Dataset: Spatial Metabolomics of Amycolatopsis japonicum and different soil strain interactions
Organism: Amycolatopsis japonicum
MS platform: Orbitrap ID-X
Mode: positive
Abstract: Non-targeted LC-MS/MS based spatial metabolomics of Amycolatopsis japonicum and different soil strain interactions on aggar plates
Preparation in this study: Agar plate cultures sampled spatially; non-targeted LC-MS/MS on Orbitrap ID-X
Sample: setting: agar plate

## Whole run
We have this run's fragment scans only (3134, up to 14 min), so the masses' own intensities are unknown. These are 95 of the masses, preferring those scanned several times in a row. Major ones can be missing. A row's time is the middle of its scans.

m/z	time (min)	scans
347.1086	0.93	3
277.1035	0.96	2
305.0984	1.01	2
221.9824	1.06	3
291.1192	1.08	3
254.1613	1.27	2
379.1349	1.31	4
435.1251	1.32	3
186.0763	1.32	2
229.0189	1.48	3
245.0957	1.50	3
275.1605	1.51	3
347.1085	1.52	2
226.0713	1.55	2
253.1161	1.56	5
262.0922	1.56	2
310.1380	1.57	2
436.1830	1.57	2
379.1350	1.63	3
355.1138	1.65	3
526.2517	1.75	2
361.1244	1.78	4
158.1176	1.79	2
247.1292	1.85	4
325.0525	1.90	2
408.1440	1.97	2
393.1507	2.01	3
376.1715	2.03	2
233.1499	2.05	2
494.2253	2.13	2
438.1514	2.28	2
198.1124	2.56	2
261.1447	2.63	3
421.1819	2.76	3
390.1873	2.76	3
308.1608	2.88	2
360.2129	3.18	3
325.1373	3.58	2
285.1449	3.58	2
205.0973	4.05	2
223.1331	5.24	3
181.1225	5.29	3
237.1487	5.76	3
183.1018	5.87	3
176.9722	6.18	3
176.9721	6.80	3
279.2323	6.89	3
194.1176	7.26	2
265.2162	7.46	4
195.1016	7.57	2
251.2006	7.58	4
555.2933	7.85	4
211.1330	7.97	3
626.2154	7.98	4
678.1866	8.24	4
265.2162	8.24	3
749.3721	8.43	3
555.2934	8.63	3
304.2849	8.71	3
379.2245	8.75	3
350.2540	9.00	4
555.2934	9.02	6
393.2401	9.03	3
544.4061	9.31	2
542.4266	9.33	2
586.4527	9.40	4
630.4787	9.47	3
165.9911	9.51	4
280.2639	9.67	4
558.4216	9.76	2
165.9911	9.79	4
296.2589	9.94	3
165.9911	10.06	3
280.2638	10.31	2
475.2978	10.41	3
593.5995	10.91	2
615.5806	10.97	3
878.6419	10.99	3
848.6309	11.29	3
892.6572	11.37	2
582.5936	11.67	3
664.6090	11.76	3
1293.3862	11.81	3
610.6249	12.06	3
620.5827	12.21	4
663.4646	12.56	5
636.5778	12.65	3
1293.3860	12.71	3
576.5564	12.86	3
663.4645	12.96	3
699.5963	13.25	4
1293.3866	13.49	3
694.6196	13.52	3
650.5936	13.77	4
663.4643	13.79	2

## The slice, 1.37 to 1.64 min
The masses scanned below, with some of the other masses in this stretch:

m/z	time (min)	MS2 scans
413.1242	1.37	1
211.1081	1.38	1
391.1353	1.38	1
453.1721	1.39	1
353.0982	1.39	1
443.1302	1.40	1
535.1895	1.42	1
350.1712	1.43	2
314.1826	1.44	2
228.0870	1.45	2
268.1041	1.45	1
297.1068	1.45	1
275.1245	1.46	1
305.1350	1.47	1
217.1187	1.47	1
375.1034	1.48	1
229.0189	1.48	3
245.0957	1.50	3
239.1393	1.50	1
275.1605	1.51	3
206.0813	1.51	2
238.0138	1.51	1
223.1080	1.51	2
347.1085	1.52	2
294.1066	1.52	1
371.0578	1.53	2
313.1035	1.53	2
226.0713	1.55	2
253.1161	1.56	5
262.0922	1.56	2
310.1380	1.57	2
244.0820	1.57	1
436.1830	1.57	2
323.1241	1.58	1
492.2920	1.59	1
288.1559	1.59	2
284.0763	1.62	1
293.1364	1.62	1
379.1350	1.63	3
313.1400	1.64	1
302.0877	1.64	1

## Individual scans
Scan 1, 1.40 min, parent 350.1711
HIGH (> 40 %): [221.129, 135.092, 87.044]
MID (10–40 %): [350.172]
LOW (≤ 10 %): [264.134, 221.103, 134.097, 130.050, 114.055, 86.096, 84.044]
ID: Ion formula probably C17H24N3O5+. Another ion of the same compound would help confirm this.
Assigned peaks:
- 87.044 C4H7O2+
- 135.092 C8H11N2+
- 221.129 C12H17N2O2+
- 264.134 C13H18N3O3+
- 350.172 C17H24N3O5+ precursor

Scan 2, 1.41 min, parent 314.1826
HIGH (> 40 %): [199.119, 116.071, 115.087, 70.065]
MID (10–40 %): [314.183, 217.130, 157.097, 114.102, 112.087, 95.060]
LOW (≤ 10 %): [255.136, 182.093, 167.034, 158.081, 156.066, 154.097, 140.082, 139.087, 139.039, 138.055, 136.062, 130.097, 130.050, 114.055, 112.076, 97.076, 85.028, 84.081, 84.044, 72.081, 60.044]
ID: C13H24N5O4+; most likely C13H23N5O4 as [M+H]+. No structure assigned. Class: Polypeptides.
Assigned peaks:
- 60.044 C2H6NO+
- 70.065 C4H8N+
- 72.081 C4H10N+
- 84.044 C4H6NO+
- 95.060 C5H7N2+
- 97.076 C5H9N2+
- 112.087 C5H10N3+
- 114.102 C5H12N3+
- 115.087 C5H11N2O+
- 116.071 C5H10NO2+
- 130.050 C5H8NO3+
- 130.097 C5H12N3O+
- 136.062 C5H6N5+
- 138.055 C7H8NO2+
- 139.087 C7H11N2O+
- 140.082 C6H10N3O+
- 157.097 C7H13N2O2+
- 158.081 C7H12NO3+
- 199.119 C8H15N4O2+
- 217.130 C8H17N4O3+
- 314.183 C13H24N5O4+ precursor
Chance of each structure for C13H23N5O4 [M+H]+:
- CC(=O)NC(CCCNC(=N)N)C(=O)N1CCCC1C(=O)O (in silico) 21%
- not listed 79%

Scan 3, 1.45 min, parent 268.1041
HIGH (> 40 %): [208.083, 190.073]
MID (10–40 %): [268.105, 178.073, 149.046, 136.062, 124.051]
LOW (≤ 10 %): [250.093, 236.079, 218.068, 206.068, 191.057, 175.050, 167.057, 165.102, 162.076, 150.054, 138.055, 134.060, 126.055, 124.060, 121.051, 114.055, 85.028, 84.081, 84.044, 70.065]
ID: C10H14N5O4+; most likely C10H13N5O4 as [M+H]+. No structure assigned.
Assigned peaks:
- 84.044 C4H6NO+
- 85.028 C4H5O2+
- 121.051 C5H5N4+
- 124.051 C5H6N3O+
- 136.062 C5H6N5+
- 138.055 C7H8NO2+
- 149.046 C6H5N4O+
- 167.057 C6H7N4O2+
- 178.073 C7H8N5O+
- 190.073 C8H8N5O+
- 191.057 C8H7N4O2+
- 206.068 C8H8N5O2+
- 208.083 C8H10N5O2+
- 218.068 C9H8N5O2+
- 250.093 C10H12N5O3+
- 268.105 C10H14N5O4+ precursor

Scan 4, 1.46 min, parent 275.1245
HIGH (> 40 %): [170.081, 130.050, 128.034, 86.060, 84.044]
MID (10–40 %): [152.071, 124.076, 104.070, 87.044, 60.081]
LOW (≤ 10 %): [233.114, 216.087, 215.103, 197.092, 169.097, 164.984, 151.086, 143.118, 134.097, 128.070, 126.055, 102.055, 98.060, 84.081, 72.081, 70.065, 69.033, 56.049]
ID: C11H19N2O6+; most likely C11H18N2O6 as [M+H]+. No structure assigned.
Assigned peaks:
- 56.049 C3H6N+
- 60.081 C3H10N+
- 72.081 C4H10N+
- 84.044 C4H6NO+
- 84.081 C5H10N+
- 86.060 C4H8NO+
- 87.044 C4H7O2+
- 102.055 C4H8NO2+
- 104.070 C4H10NO2+
- 124.076 C7H10NO+
- 126.055 C6H8NO2+
- 128.034 C5H6NO3+
- 130.050 C5H8NO3+
- 143.118 C7H15N2O+
- 151.086 C8H11N2O+
- 152.071 C8H10NO2+
- 169.097 C8H13N2O2+
- 170.081 C8H12NO3+
- 197.092 C9H13N2O3+
- 216.087 C9H14NO5+

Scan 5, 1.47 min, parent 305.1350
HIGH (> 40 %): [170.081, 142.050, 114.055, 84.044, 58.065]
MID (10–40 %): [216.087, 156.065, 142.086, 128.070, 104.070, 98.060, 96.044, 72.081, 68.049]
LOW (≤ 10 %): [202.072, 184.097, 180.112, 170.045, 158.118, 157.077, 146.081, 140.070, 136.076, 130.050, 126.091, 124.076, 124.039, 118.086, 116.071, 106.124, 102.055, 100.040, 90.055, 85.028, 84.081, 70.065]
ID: C12H21N2O7+; most likely C12H20N2O7 as [M+H]+. No structure assigned.
Assigned peaks:
- 58.065 C3H8N+
- 68.049 C4H6N+
- 72.081 C4H10N+
- 84.044 C4H6NO+
- 84.081 C5H10N+
- 96.044 C5H6NO+
- 98.060 C5H8NO+
- 104.070 C4H10NO2+
- 114.055 C5H8NO2+
- 116.071 C5H10NO2+
- 118.086 C5H12NO2+
- 124.039 C6H6NO2+
- 126.091 C7H12NO+
- 128.070 C6H10NO2+
- 136.076 C8H10NO+
- 142.050 C6H8NO3+
- 142.086 C7H12NO2+
- 146.081 C6H12NO3+
- 156.065 C7H10NO3+
- 170.045 C7H8NO4+
- 170.081 C8H12NO3+
- 184.097 C9H14NO3+
- 202.072 C8H12NO5+
- 216.087 C9H14NO5+

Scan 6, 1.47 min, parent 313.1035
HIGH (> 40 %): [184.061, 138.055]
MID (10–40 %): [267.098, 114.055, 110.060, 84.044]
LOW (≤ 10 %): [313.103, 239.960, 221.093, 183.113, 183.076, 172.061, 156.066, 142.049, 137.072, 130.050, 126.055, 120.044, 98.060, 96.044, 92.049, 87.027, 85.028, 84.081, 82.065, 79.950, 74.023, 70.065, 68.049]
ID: Ion formula C13H17N2O7+; adduct and structure open.
Assigned peaks:
- 68.049 C4H6N+
- 70.065 C4H8N+
- 74.023 C2H4NO2+
- 84.044 C4H6NO+
- 96.044 C5H6NO+
- 110.060 C6H8NO+
- 114.055 C5H8NO2+
- 126.055 C6H8NO2+
- 138.055 C7H8NO2+
- 156.066 C7H10NO3+
- 172.061 C7H10NO4+
- 183.076 C8H11N2O3+
- 183.113 C9H15N2O2+
- 184.061 C8H10NO4+
- 267.098 C12H15N2O5+
- 313.103 C13H17N2O7+ precursor

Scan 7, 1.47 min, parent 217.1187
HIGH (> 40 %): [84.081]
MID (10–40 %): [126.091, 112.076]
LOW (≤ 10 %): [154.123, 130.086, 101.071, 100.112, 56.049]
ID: C9H17N2O4+; most likely C9H16N2O4 as [M+H]+. No structure assigned. Class: Carboxylic acids and derivatives.
Assigned peaks:
- 56.049 C3H6N+
- 84.081 C5H10N+
- 112.076 C6H10NO+
- 126.091 C7H12NO+
- 130.086 C6H12NO2+
Chance of each structure for C9H16N2O4 [M+H]+:
- 2,5-Bis(acetylamino)pentanoic acid, CC(=O)NCCCC(NC(C)=O)C(=O)O 8%
- CCC(=O)NCCC(NC(C)=O)C(=O)O (in silico) 3%
- not listed 89%

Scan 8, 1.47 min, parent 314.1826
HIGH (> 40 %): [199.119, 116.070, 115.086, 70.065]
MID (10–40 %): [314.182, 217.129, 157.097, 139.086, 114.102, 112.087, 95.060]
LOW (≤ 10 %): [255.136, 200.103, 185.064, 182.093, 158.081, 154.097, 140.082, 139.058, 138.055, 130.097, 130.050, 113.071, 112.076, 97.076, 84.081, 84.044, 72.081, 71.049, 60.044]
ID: C13H24N5O4+; most likely C13H23N5O4 as [M+H]+. No structure assigned.
Assigned peaks:
- 60.044 C2H6NO+
- 70.065 C4H8N+
- 72.081 C4H10N+
- 84.044 C4H6NO+
- 95.060 C5H7N2+
- 97.076 C5H9N2+
- 112.087 C5H10N3+
- 114.102 C5H12N3+
- 115.086 C5H11N2O+
- 116.070 C5H10NO2+
- 130.097 C5H12N3O+
- 138.055 C7H8NO2+
- 139.086 C7H11N2O+
- 140.082 C6H10N3O+
- 154.097 C7H12N3O+
- 157.097 C7H13N2O2+
- 182.093 C8H12N3O2+
- 199.119 C8H15N4O2+
- 217.129 C8H17N4O3+
- 314.182 C13H24N5O4+ precursor
Chance of each structure for C13H23N5O4 [M+H]+:
- CC(=O)NC(CCCNC(=N)N)C(=O)N1CCCC1C(=O)O (in silico) 21%
- not listed 79%

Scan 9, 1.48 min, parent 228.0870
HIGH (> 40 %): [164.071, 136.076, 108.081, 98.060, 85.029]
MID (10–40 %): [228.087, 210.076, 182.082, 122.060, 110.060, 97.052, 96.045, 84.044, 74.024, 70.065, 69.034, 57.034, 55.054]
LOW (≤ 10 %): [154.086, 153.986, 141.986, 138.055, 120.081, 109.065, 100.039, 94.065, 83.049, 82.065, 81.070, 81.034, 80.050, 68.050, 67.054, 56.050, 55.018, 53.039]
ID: Ion formula C10H14NO5+; adduct and structure open.
Assigned peaks:
- 53.039 C4H5+
- 55.018 C3H3O+
- 55.054 C4H7+
- 56.050 C3H6N+
- 57.034 C3H5O+
- 67.054 C5H7+
- 68.050 C4H6N+
- 69.034 C4H5O+
- 70.065 C4H8N+
- 74.024 C2H4NO2+
- 80.050 C5H6N+
- 81.034 C5H5O+
- 81.070 C6H9+
- 82.065 C5H8N+
- 83.049 C5H7O+
- 84.044 C4H6NO+
- 85.029 C4H5O2+
- 94.065 C6H8N+
- 96.045 C5H6NO+
- 98.060 C5H8NO+
- 100.039 C4H6NO2+
- 108.081 C7H10N+
- 109.065 C7H9O+
- 110.060 C6H8NO+
- 120.081 C8H10N+
- 122.060 C7H8NO+
- 136.076 C8H10NO+
- 138.055 C7H8NO2+
- 154.086 C8H12NO2+
- 164.071 C9H10NO2+
- 182.082 C9H12NO3+
- 210.076 C10H12NO4+
- 228.087 C10H14NO5+ precursor

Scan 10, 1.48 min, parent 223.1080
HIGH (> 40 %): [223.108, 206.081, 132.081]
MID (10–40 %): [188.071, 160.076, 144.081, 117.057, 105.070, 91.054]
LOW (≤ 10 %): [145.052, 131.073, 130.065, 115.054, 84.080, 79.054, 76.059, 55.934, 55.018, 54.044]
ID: Ion formula C11H15N2O3+; adduct and structure open.
Assigned peaks:
- 55.018 C3H3O+
- 91.054 C7H7+
- 105.070 C8H9+
- 115.054 C9H7+
- 117.057 C8H7N+•
- 130.065 C9H8N+
- 132.081 C9H10N+
- 144.081 C10H10N+
- 160.076 C10H10NO+
- 188.071 C11H10NO2+
- 206.081 C11H12NO3+
- 223.108 C11H15N2O3+ precursor

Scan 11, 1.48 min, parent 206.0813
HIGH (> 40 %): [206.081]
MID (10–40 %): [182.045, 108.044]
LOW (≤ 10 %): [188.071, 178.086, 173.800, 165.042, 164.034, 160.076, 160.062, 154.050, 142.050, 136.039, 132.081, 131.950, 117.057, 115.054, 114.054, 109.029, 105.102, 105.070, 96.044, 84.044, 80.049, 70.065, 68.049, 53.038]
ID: Ion formula C11H12NO3+; adduct and structure open.
Assigned peaks:
- 53.038 C4H5+
- 68.049 C4H6N+
- 70.065 C4H8N+
- 80.049 C5H6N+
- 84.044 C4H6NO+
- 96.044 C5H6NO+
- 105.070 C8H9+
- 108.044 C6H6NO+
- 109.029 C6H5O2+
- 114.054 C5H8NO2+
- 115.054 C9H7+
- 132.081 C9H10N+
- 136.039 C7H6NO2+
- 142.050 C6H8NO3+
- 154.050 C7H8NO3+
- 160.076 C10H10NO+
- 164.034 C8H6NO3+
- 178.086 C10H12NO2+
- 188.071 C11H10NO2+
- 206.081 C11H12NO3+ precursor

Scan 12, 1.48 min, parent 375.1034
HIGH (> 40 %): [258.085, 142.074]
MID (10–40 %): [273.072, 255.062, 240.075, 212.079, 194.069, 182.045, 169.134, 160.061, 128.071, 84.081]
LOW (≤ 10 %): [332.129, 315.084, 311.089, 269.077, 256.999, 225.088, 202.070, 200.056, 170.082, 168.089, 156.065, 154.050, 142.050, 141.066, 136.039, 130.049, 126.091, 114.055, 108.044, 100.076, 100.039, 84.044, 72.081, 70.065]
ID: C14H19N2O10+; most likely C14H18N2O10 as [M+H]+. No structure assigned.
Assigned peaks:
- 70.065 C4H8N+
- 72.081 C4H10N+
- 84.044 C4H6NO+
- 84.081 C5H10N+
- 100.039 C4H6NO2+
- 100.076 C5H10NO+
- 108.044 C6H6NO+
- 114.055 C5H8NO2+
- 126.091 C7H12NO+
- 128.071 C6H10NO2+
- 130.049 C5H8NO3+
- 136.039 C7H6NO2+
- 141.066 C6H9N2O2+
- 142.050 C6H8NO3+
- 154.050 C7H8NO3+
- 156.065 C7H10NO3+
- 160.061 C6H10NO4+
- 170.082 C8H12NO3+
- 182.045 C8H8NO4+
- 194.069 C9H10N2O3+•
- 200.056 C8H10NO5+
- 202.070 C8H12NO5+
- 212.079 C9H12N2O4+•
- 240.075 C10H12N2O5+•
- 255.062 C10H11N2O6+
- 258.085 C10H14N2O6+•
- 269.077 C11H13N2O6+
- 273.072 C10H13N2O7+

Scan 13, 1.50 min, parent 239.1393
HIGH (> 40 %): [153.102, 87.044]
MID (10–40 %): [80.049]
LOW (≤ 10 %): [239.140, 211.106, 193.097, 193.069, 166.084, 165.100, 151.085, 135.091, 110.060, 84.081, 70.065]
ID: Ion formula C12H19N2O3+; adduct and structure open.
Assigned peaks:
- 80.049 C5H6N+
- 87.044 C4H7O2+
- 153.102 C8H13N2O+
- 239.140 C12H19N2O3+ precursor

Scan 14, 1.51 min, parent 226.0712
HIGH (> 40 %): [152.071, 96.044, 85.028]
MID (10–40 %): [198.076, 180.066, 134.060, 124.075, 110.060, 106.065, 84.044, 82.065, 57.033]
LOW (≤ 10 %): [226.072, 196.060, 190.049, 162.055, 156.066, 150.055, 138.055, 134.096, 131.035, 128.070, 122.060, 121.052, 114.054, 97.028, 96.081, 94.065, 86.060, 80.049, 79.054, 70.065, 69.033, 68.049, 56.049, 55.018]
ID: Ion formula C10H12NO5+; adduct and structure open.
Assigned peaks:
- 55.018 C3H3O+
- 57.033 C3H5O+
- 68.049 C4H6N+
- 70.065 C4H8N+
- 80.049 C5H6N+
- 82.065 C5H8N+
- 84.044 C4H6NO+
- 85.028 C4H5O2+
- 96.044 C5H6NO+
- 96.081 C6H10N+
- 97.028 C5H5O2+
- 106.065 C7H8N+
- 110.060 C6H8NO+
- 114.054 C5H8NO2+
- 124.075 C7H10NO+
- 128.070 C6H10NO2+
- 134.060 C8H8NO+
- 138.055 C7H8NO2+
- 152.071 C8H10NO2+
- 180.066 C9H10NO3+
- 196.060 C9H10NO4+
- 198.076 C9H12NO4+
- 226.072 C10H12NO5+ precursor

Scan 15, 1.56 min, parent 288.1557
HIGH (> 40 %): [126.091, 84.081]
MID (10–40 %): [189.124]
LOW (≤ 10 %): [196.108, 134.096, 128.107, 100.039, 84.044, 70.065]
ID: C12H22N3O5+; most likely C12H21N3O5 as [M+H]+. No structure assigned.
Assigned peaks:
- 84.081 C5H10N+
- 126.091 C7H12NO+
- 128.107 C7H14NO+
- 134.096 C9H12N+
- 189.124 C8H17N2O3+
Chance of each structure for C12H21N3O5 [M+H]+:
- CC(=O)NCCCCC(NC(=O)CNC(C)=O)C(=O)O (in silico) 18%
- not listed 82%

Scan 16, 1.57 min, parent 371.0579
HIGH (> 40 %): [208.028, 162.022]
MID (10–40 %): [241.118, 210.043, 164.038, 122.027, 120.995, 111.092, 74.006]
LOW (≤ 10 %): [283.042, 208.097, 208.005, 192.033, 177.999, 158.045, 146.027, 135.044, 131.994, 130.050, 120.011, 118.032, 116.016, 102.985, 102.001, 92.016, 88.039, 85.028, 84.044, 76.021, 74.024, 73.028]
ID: Level 3: related to the [M+H]+ ion of N,N'-Diacetyl-L-cystine, CC(=O)NC(CSSCC(NC(C)=O)C(=O)O)C(=O)O, with +CH2O2 (+46.0055 Da). Ion C11H19N2O8S2+, neutral C11H18N2O8S2. Treat the relationship as a lead only.
Assigned peaks:
- 73.028 C3H5O2+
- 74.006 C2H4NS+
- 74.024 C2H4NO2+
- 76.021 C2H6NS+
- 84.044 C4H6NO+
- 88.039 C3H6NO2+
- 92.016 C2H6NOS+
- 102.985 C3H3O2S+
- 116.016 C4H6NOS+
- 118.032 C4H8NOS+
- 120.011 C3H6NO2S+
- 120.995 C3H5O3S+
- 122.027 C3H8NO2S+
- 130.050 C5H8NO3+
- 131.994 C4H6NS2+
- 146.027 C5H8NO2S+
- 158.045 C6H8NO4+
- 162.022 C5H8NO3S+
- 164.038 C5H10NO3S+
- 177.999 C5H8NO2S2+
- 192.033 C6H10NO4S+
- 208.028 C6H10NO5S+
- 210.043 C6H12NO5S+

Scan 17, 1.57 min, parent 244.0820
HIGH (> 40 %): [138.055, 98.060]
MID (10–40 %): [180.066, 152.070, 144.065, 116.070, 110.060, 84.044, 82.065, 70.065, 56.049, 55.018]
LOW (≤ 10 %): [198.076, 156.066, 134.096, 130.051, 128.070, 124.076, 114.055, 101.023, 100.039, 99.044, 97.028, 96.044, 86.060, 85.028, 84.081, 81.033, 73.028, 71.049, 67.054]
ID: Tentatively 2-(3-carboxypropanoylamino)hexanedioic acid, O=C(O)CCCC(NC(=O)CCC(=O)O)C(=O)O (C10H15NO7, [M+H-H2O]+). Class: Carboxylic acids and derivatives.
Assigned peaks:
- 55.018 C3H3O+
- 56.049 C3H6N+
- 70.065 C4H8N+
- 71.049 C4H7O+
- 82.065 C5H8N+
- 84.044 C4H6NO+
- 85.028 C4H5O2+
- 96.044 C5H6NO+
- 98.060 C5H8NO+
- 99.044 C5H7O2+
- 101.023 C4H5O3+
- 110.060 C6H8NO+
- 116.070 C5H10NO2+
- 124.076 C7H10NO+
- 128.070 C6H10NO2+
- 138.055 C7H8NO2+
- 144.065 C6H10NO3+
- 152.070 C8H10NO2+
- 156.066 C7H10NO3+
- 180.066 C9H10NO3+
Chance of each structure:
- 2-(3-carboxypropanoylamino)hexanedioic acid, O=C(O)CCCC(NC(=O)CCC(=O)O)C(=O)O as [M+H-H2O]+ 60%
- 2-(2,5-dioxopyrrolidin-1-yl)hexanedioic acid, O=C(O)CCCC(C(=O)O)N1C(=O)CCC1=O as [M+H]+ 4%
- not listed 36%

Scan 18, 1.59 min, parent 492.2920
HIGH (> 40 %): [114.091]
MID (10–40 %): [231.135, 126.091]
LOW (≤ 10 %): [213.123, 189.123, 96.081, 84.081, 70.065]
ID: By mass alone: 126.091 C7H12NO+, 114.091 C6H12NO+.

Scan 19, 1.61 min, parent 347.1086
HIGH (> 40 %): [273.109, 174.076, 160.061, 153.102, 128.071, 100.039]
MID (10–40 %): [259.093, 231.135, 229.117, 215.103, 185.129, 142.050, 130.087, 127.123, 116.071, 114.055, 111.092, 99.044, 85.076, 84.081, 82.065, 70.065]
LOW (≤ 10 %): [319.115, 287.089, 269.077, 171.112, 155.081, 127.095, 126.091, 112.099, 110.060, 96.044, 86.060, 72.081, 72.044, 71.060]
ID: C13H19N2O9+; most likely C13H18N2O9 as [M+H]+. No structure assigned.
Assigned peaks:
- 70.065 C4H8N+
- 71.060 C3H7N2+
- 72.044 C3H6NO+
- 72.081 C4H10N+
- 82.065 C5H8N+
- 84.081 C5H10N+
- 85.076 C4H9N2+
- 86.060 C4H8NO+
- 96.044 C5H6NO+
- 99.044 C5H7O2+
- 100.039 C4H6NO2+
- 110.060 C6H8NO+
- 111.092 C6H11N2+
- 114.055 C5H8NO2+
- 116.071 C5H10NO2+
- 126.091 C7H12NO+
- 127.123 C7H15N2+
- 128.071 C6H10NO2+
- 130.087 C6H12NO2+
- 142.050 C6H8NO3+
- 153.102 C8H13N2O+
- 155.081 C7H11N2O2+
- 160.061 C6H10NO4+
- 171.112 C8H15N2O2+
- 174.076 C7H12NO4+
- 185.129 C9H17N2O2+
- 215.103 C9H15N2O4+
- 231.135 C10H19N2O4+
- 259.093 C10H15N2O6+
- 269.077 C11H13N2O6+
- 273.109 C11H17N2O6+
- 319.115 C12H19N2O8+

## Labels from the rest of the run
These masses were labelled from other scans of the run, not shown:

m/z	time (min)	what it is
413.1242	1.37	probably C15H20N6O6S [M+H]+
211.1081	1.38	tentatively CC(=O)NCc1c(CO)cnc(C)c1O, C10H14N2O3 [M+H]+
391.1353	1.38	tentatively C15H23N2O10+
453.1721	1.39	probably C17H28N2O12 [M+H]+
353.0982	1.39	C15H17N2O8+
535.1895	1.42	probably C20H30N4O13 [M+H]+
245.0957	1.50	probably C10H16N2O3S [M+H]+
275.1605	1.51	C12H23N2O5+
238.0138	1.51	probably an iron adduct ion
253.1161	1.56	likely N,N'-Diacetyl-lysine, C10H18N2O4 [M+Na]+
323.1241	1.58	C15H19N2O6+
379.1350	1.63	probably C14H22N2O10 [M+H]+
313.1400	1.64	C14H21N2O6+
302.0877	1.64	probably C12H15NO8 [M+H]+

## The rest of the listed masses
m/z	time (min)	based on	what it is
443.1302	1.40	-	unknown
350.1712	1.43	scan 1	tentatively C17H24N3O5+
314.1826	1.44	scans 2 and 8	probably C13H23N5O4 [M+H]+
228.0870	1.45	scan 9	C10H14NO5+
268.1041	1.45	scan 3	probably C10H13N5O4 [M+H]+
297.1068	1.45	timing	probably [M+Na]+ of the molecule that gives 275.1245 (C11H18N2O6)
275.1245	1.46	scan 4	probably C11H18N2O6 [M+H]+
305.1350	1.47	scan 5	probably C12H20N2O7 [M+H]+
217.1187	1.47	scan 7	probably C9H16N2O4 [M+H]+
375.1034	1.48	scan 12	probably C14H18N2O10 [M+H]+
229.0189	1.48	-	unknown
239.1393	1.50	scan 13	C12H19N2O3+
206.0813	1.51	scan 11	C11H12NO3+
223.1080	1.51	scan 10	C11H15N2O3+
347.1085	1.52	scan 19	probably C13H18N2O9 [M+H]+
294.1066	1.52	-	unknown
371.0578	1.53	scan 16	probably C11H18N2O8S2 [M+H]+
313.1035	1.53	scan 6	C13H17N2O7+
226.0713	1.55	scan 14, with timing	probably [M+H-2H2O]+ of the molecule that gives 244.0820 (tentatively 2-(3-carboxypropanoylamino)hexanedioic acid)
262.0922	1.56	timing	probably [M+H]+ of the molecule that gives 244.0820 (tentatively 2-(3-carboxypropanoylamino)hexanedioic acid)
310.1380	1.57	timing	probably [M+Na]+ of the molecule that gives 288.1559 (C12H21N3O5)
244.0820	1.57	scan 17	tentatively 2-(3-carboxypropanoylamino)hexanedioic acid, C10H15NO7 [M+H-H2O]+
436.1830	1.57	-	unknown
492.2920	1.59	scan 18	unknown
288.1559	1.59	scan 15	probably C12H21N3O5 [M+H]+
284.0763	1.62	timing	probably [M+H-H2O]+ of the molecule that gives 302.0877 (C12H15NO8)
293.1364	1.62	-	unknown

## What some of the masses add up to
- At 1.46 min, 2 masses probably come from one molecule, C11H18N2O6: 275.1245 [M+H]+ and 297.1068 [M+Na]+.
- At 1.57 min, 3 masses probably come from one molecule, tentatively 2-(3-carboxypropanoylamino)hexanedioic acid (C10H15NO7): 244.0820 [M+H-H2O]+, 262.0922 [M+H]+ and 226.0713 [M+H-2H2O]+.
- At 1.59 min, 2 masses probably come from one molecule, C12H21N3O5: 288.1559 [M+H]+ and 310.1380 [M+Na]+.
- At 1.64 min, 2 masses probably come from one molecule, C12H15NO8: 302.0877 [M+H]+ and 284.0763 [M+H-H2O]+.